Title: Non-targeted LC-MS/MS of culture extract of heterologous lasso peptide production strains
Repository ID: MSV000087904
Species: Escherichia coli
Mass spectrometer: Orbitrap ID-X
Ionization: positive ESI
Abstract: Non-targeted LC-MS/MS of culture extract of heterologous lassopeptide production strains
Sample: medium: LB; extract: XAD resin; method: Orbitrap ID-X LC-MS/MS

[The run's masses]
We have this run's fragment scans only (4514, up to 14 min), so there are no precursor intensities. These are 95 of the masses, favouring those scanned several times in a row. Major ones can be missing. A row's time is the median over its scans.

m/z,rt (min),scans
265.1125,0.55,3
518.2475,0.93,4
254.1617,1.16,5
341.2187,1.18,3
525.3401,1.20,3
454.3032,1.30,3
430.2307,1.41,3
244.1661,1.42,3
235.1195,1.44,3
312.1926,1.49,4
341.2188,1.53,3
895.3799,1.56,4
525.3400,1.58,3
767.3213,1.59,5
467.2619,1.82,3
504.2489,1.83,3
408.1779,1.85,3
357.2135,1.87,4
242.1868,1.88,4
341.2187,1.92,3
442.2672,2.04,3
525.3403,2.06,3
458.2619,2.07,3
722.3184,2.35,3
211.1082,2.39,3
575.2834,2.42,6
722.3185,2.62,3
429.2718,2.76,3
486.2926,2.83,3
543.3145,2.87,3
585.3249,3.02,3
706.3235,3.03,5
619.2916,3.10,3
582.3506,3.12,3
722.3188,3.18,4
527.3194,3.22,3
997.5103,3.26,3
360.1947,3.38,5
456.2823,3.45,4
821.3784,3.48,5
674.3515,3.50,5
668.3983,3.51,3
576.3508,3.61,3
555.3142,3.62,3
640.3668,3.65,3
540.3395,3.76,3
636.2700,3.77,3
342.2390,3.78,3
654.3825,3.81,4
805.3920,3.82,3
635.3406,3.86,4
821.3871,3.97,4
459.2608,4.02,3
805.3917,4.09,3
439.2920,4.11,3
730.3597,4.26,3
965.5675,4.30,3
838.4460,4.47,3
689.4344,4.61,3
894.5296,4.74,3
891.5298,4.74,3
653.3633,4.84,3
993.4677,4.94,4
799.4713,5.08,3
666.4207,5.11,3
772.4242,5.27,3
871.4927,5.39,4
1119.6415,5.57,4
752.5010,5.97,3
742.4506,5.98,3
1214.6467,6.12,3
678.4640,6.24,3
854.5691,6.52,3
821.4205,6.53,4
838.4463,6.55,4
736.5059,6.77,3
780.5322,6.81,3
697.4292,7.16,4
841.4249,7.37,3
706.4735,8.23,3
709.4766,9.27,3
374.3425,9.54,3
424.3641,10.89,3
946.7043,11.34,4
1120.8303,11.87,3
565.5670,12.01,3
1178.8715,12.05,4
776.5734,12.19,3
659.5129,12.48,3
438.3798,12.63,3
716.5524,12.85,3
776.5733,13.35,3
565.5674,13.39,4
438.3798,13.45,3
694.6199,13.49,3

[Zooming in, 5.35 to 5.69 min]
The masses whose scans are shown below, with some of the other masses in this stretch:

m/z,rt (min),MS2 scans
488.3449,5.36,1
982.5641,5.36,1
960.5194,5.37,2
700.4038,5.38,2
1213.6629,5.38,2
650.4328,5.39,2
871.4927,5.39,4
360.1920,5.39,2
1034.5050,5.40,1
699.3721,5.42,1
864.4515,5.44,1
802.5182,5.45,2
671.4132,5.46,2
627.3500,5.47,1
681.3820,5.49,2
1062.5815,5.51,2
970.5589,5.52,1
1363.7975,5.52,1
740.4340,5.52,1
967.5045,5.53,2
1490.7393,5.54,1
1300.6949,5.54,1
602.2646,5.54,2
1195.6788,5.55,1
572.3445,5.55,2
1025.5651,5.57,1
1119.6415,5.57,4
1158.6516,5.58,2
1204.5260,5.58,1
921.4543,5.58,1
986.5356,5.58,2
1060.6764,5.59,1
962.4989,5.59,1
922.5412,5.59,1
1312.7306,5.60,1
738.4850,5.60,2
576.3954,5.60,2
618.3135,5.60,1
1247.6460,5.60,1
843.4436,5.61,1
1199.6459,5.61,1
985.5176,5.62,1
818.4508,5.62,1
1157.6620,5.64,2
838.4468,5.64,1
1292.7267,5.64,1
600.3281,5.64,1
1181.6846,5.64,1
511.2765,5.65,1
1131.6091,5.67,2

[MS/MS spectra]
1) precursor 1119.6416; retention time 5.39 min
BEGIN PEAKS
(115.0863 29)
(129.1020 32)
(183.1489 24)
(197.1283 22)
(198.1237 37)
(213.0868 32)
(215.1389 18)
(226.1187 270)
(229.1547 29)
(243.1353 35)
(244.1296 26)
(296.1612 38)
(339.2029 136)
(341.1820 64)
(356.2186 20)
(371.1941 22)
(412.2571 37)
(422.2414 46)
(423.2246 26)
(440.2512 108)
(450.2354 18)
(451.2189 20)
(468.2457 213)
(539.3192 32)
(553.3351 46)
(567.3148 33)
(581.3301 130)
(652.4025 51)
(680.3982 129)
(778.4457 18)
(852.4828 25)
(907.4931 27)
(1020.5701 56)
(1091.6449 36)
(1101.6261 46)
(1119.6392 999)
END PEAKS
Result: Precursor loses H2O to 1101.6261, CO to 1091.6449. Fragments with one fitting formula: 115.0863 C5H11N2O+.

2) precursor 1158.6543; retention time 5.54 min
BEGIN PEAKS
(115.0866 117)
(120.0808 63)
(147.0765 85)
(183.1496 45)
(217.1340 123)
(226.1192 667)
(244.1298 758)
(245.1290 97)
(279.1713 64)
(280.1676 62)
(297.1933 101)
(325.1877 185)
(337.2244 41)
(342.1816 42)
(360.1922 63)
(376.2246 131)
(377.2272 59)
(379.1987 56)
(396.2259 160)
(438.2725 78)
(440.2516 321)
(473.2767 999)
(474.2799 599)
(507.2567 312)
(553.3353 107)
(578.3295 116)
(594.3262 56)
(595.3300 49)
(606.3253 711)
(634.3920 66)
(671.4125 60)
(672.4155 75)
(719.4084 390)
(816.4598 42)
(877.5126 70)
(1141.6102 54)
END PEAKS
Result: Fragments with one fitting formula: 147.0765 C5H11N2O3+, 120.0808 C8H10N+, 115.0866 C5H11N2O+.

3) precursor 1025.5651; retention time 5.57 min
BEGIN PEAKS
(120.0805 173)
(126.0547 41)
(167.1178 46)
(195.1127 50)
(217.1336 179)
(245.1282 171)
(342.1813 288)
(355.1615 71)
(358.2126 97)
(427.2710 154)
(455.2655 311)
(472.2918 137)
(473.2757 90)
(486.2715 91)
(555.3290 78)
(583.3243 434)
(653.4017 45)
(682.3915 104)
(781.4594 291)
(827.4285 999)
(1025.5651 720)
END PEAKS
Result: Tentative composition C50H77N10O13+.
Fragment ions: 1025.5651 C50H77N10O13+ (precursor); 358.2126 C20H28N3O3+; 342.1813 C19H24N3O3+; 245.1282 C14H17N2O2+; 217.1336 C13H17N2O+; 195.1127 C10H15N2O2+; 167.1178 C9H15N2O+; 126.0547 C6H8NO2+; 120.0805 C8H10N+

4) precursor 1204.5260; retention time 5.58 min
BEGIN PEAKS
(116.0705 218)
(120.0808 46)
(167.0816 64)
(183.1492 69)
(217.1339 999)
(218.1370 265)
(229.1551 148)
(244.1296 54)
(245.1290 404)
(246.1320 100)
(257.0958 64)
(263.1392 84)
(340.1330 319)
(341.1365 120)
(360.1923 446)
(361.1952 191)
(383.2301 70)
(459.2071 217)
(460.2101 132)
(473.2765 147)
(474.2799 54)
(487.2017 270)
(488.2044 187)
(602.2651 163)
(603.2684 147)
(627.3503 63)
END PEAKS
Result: Fragments with one fitting formula: 167.0816 C8H11N2O2+, 116.0705 C5H10NO2+.

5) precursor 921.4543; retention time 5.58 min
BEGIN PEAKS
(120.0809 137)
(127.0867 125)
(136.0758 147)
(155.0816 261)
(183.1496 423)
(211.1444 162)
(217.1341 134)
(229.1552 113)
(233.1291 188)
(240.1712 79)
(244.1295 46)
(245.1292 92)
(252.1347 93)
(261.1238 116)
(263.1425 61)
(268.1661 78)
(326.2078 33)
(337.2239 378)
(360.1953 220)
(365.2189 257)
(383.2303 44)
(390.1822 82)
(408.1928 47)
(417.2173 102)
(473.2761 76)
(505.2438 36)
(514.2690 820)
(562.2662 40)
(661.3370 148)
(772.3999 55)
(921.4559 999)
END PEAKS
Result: Tentative composition C49H61N8O10+.
Fragment ions: 921.4559 C49H61N8O10+ (precursor); 417.2173 C26H29N2O3+; 360.1953 C24H26NO2+; 337.2239 C17H29N4O3+; 268.1661 C13H22N3O3+; 263.1425 C19H19O+; 261.1238 C14H17N2O3+; 252.1347 C12H18N3O3+; 245.1292 C14H17N2O2+; 244.1295 C10H18N3O4+; 240.1712 C12H22N3O2+; 233.1291 C13H17N2O2+; 229.1552 C11H21N2O3+; 217.1341 C13H17N2O+; 211.1444 C11H19N2O2+; 183.1496 C10H19N2O+; 155.0816 C7H11N2O2+; 136.0758 C8H10NO+; 127.0867 C6H11N2O+; 120.0809 C8H10N+

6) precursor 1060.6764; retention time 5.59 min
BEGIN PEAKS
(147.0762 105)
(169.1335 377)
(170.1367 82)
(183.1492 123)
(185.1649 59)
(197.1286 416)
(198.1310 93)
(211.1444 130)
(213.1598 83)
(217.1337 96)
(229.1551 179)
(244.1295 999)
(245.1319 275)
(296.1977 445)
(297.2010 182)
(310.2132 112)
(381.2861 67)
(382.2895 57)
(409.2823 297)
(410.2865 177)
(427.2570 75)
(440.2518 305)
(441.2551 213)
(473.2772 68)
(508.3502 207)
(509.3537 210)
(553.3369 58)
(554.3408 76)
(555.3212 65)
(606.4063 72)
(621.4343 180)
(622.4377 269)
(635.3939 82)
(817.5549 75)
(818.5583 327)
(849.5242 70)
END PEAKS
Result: Fragments with one fitting formula: 169.1335 C9H17N2O+, 147.0762 C5H11N2O3+.

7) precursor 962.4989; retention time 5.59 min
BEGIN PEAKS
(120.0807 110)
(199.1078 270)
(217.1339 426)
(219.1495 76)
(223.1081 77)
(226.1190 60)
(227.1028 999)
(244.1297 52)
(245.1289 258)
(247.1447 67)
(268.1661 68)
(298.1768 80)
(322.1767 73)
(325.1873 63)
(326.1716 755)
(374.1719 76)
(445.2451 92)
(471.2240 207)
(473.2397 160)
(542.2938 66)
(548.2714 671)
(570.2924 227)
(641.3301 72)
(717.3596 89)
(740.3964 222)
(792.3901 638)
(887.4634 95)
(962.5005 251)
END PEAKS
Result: Likely formula C48H67N9O12 ([M+H]+, ion C48H68N9O12+). Class: Carboxylic acids and derivatives.
Candidates for C48H67N9O12 [M+H]+, with the chance of each: CC(NC(=O)C(N)C(C)C)C(=O)N1CCCC1C(=O)NC(Cc1ccccc1)C(=O)N1CCCC1C(=O)NC(CCC(=O)O)C(=O)NC(C(=O)NC(Cc1ccccc1)C(=O)NCC(=O)O)C(C)C (in silico), p=11%; none of these, p=89%
Fragment ions: 962.5005 C48H68N9O12+ (precursor); 887.4634 C46H63N8O10+; 268.1661 C13H22N3O3+; 247.1447 C14H19N2O2+; 245.1289 C14H17N2O2+; 227.1028 C10H15N2O4+; 226.1190 C10H16N3O3+; 223.1081 C11H15N2O3+; 219.1495 C13H19N2O+; 217.1339 C13H17N2O+; 199.1078 C9H15N2O3+; 120.0807 C8H10N+

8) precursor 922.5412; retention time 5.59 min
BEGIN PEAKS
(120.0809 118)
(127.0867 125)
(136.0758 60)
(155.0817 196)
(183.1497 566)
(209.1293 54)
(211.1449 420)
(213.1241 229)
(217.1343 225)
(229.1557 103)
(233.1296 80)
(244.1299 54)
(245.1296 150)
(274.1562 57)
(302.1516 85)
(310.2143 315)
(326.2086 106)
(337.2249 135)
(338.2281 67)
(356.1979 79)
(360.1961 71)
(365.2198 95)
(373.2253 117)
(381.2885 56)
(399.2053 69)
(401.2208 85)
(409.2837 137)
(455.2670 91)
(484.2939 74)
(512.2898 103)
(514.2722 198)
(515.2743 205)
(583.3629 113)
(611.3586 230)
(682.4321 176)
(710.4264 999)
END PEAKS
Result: Tentative composition C47H72N9O10+.
Fragment ions: 401.2208 C22H25N8+; 356.1979 C20H26N3O3+; 245.1296 C14H17N2O2+; 233.1296 C13H17N2O2+; 229.1557 C11H21N2O3+; 217.1343 C13H17N2O+; 213.1241 C10H17N2O3+; 211.1449 C11H19N2O2+; 209.1293 C11H17N2O2+; 183.1497 C10H19N2O+; 155.0817 C7H11N2O2+; 136.0758 C8H10NO+; 127.0867 C6H11N2O+; 120.0809 C8H10N+

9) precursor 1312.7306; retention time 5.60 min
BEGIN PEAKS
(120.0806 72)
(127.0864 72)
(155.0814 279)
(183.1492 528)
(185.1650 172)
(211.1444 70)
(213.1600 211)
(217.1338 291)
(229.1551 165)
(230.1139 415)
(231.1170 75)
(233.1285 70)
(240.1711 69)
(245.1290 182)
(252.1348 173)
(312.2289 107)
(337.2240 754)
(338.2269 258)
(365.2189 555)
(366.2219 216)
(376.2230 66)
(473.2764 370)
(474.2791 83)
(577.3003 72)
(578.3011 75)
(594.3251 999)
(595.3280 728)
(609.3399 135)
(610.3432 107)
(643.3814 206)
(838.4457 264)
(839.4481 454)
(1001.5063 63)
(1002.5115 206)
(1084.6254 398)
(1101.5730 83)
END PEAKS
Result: Fragments with one fitting formula: 155.0814 C7H11N2O2+, 120.0806 C8H10N+.

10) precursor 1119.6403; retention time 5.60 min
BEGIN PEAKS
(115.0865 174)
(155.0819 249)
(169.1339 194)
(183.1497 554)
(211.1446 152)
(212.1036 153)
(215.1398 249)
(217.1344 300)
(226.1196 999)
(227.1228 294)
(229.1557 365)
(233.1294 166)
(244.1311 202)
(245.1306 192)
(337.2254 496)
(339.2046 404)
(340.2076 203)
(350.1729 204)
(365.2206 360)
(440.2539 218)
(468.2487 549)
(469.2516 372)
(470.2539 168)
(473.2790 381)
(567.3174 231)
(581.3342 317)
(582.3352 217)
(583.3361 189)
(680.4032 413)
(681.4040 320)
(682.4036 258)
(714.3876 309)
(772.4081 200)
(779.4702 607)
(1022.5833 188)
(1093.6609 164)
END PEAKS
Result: Fragments with one fitting formula: 169.1339 C9H17N2O+, 155.0819 C7H11N2O2+, 115.0865 C5H11N2O+.

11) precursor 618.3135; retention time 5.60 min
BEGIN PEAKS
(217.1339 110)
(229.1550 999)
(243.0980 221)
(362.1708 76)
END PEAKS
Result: Likely formula C30H43N5O9 ([M+H]+, ion C30H44N5O9+).
Fragment ions: 362.1708 C18H24N3O5+; 243.0980 C10H15N2O5+; 229.1550 C11H21N2O3+; 217.1339 C13H17N2O+

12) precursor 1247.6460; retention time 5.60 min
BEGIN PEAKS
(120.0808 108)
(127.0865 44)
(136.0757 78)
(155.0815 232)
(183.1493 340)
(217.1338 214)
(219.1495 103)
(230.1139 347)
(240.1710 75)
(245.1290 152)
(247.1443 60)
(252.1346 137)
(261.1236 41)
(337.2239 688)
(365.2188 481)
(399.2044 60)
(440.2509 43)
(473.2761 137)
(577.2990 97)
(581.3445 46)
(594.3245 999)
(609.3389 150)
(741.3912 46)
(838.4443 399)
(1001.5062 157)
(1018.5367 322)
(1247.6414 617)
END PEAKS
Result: Fragments with one fitting formula: 155.0815 C7H11N2O2+, 136.0757 C8H10NO+, 120.0808 C8H10N+.

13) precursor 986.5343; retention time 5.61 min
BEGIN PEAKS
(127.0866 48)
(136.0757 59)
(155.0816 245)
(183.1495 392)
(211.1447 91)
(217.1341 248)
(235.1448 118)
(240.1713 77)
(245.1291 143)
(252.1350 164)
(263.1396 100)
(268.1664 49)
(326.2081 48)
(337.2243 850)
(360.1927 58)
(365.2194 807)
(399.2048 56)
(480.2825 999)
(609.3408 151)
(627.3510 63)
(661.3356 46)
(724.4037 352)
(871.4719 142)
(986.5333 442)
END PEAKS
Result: [M+H]+ of C51H71N9O11; a weak lead is CCC(C)C(NC(=O)C1CCCN1C(=O)CNC(=O)C1CCCN1C(=O)C(Cc1ccccc1)NC(=O)C1CCCN1C(=O)C(Cc1ccc(O)cc1)NC(=O)C(N)C(C)C)C(=O)N1CCCC1C(=O)O or something close to it. Class: Carboxylic acids and derivatives.
Fragment ions: 986.5333 C51H72N9O11+ (precursor); 337.2243 C17H29N4O3+; 268.1664 C13H22N3O3+; 263.1396 C14H19N2O3+; 252.1350 C12H18N3O3+; 245.1291 C14H17N2O2+; 240.1713 C12H22N3O2+; 235.1448 C13H19N2O2+; 217.1341 C13H17N2O+; 211.1447 C11H19N2O2+; 183.1495 C10H19N2O+; 155.0816 C7H11N2O2+; 136.0757 C8H10NO+; 127.0866 C6H11N2O+

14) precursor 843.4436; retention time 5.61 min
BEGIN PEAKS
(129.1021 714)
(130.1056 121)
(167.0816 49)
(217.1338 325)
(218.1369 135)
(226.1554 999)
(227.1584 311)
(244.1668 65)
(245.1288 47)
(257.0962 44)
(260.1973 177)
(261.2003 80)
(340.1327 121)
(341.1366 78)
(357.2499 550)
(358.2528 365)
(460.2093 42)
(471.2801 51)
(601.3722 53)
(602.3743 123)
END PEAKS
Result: Tentative composition C41H63N8O9S+.
Fragment ions: 260.1973 C12H26N3O3+; 226.1554 C11H20N3O2+; 217.1338 C13H17N2O+; 129.1021 C6H13N2O+

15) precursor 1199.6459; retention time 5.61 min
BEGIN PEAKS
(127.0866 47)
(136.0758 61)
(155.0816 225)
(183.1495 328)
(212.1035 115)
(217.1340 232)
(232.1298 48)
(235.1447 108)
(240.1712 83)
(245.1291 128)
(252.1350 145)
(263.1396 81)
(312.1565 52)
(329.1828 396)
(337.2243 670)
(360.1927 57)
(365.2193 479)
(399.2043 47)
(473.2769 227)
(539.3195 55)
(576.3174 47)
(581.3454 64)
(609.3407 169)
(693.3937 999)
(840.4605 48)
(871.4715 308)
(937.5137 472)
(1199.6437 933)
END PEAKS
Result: Fragments with one fitting formula: 155.0816 C7H11N2O2+, 136.0758 C8H10NO+.

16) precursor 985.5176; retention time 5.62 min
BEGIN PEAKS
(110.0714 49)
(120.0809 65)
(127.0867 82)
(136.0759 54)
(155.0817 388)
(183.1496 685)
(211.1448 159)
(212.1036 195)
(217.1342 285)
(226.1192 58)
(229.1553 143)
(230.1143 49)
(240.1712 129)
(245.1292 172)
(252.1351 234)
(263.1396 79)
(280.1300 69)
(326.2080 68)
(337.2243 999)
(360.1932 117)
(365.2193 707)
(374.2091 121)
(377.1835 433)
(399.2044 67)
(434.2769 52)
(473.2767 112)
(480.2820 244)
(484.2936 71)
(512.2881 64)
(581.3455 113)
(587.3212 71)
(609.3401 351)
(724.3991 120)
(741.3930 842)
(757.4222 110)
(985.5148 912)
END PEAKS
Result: Fragments with one fitting formula: 155.0817 C7H11N2O2+, 136.0759 C8H10NO+, 127.0867 C6H11N2O+, 120.0809 C8H10N+.

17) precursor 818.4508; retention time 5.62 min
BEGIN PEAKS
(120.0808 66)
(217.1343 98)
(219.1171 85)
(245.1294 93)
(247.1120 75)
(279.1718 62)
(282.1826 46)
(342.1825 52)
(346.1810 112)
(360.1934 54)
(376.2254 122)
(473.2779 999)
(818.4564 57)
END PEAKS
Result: Likely formula C40H63N7O9S ([M+H]+, ion C40H64N7O9S+).
Fragment ions: 818.4564 C40H64N7O9S+ (precursor); 342.1825 C19H24N3O3+; 279.1718 C15H23N2O3+; 245.1294 C14H17N2O2+; 217.1343 C13H17N2O+; 120.0808 C8H10N+

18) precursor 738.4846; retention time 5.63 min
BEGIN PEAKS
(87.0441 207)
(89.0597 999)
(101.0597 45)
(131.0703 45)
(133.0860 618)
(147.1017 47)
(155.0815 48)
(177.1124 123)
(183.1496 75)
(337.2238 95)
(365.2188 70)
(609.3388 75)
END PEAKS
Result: Likely formula C33H68O16 ([M+NH4]+, ion C33H72NO16+). Class: Organooxygen compounds.
Candidates for C33H68O16 [M+NH4]+, with the chance of each: CCCOCCOCCOCCOCCOCCOCCOCCOCCOCCOCCOCCOCCOCCOCCOCCO, p=20%; none of these, p=80%
Fragment ions: 365.2188 C17H33O8+; 337.2238 C16H33O7+; 177.1124 C8H17O4+; 147.1017 C7H15O3+; 133.0860 C6H13O3+; 131.0703 C6H11O3+; 101.0597 C5H9O2+; 89.0597 C4H9O2+; 87.0441 C4H7O2+

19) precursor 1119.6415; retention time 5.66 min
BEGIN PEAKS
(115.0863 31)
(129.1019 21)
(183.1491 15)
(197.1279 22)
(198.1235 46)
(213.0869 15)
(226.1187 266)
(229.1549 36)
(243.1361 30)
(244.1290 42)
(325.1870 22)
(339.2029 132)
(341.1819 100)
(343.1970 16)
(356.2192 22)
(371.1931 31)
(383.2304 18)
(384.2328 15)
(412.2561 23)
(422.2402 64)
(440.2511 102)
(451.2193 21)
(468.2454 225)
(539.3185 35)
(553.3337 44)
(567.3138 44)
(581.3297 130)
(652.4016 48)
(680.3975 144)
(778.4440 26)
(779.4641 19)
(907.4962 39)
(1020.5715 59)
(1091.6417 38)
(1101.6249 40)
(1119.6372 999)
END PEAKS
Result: Precursor loses CO to 1091.6417. Fragments with one fitting formula: 115.0863 C5H11N2O+.

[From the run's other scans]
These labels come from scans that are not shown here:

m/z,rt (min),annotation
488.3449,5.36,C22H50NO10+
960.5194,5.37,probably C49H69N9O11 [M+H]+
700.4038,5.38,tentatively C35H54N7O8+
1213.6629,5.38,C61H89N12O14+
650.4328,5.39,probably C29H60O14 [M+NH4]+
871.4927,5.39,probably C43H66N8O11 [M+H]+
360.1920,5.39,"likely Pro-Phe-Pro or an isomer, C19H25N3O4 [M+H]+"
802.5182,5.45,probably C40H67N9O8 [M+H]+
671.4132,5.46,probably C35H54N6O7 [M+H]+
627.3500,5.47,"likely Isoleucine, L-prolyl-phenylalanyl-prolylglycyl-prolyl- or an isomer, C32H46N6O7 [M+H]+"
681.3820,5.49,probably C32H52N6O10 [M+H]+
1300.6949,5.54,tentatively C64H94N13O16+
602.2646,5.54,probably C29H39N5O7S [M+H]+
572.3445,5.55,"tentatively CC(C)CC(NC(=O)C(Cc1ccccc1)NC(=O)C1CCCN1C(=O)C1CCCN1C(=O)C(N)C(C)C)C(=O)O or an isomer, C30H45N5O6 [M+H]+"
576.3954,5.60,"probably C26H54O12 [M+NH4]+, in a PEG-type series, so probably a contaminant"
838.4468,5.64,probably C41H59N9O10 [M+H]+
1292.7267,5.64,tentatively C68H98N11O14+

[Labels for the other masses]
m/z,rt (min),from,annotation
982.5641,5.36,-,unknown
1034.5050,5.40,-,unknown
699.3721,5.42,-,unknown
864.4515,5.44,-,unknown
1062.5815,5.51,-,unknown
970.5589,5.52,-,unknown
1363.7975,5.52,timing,probably [2M+Na]+ of the molecule that gives 671.4132 (C35H54N6O7)
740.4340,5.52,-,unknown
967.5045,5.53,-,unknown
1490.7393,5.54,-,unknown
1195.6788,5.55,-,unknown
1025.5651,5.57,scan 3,tentatively C50H77N10O13+
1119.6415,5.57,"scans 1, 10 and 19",unknown
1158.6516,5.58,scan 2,unknown
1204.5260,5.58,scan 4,unknown
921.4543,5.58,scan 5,tentatively C49H61N8O10+
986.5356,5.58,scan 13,"tentatively CCC(C)C(NC(=O)C1CCCN1C(=O)CNC(=O)C1CCCN1C(=O)C(Cc1ccccc1)NC(=O)C1CCCN1C(=O)C(Cc1ccc(O)cc1)NC(=O)C(N)C(C)C)C(=O)N1CCCC1C(=O)O or an isomer, C51H71N9O11 [M+H]+"
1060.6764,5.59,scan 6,unknown
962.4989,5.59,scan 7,probably C48H67N9O12 [M+H]+
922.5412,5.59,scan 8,tentatively C47H72N9O10+
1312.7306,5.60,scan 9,unknown
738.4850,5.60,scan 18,probably C33H68O16 [M+NH4]+
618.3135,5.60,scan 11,probably C30H43N5O9 [M+H]+
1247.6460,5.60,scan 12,unknown
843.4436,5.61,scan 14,tentatively C41H63N8O9S+
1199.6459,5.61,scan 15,unknown
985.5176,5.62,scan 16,unknown
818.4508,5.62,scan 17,probably C40H63N7O9S [M+H]+
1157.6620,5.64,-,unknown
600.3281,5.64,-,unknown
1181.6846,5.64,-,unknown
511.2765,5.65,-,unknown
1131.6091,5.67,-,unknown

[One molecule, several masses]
- At 5.46 min, 2 masses probably come from one molecule, C35H54N6O7: 671.4132 [M+H]+ and 1363.7975 [2M+Na]+.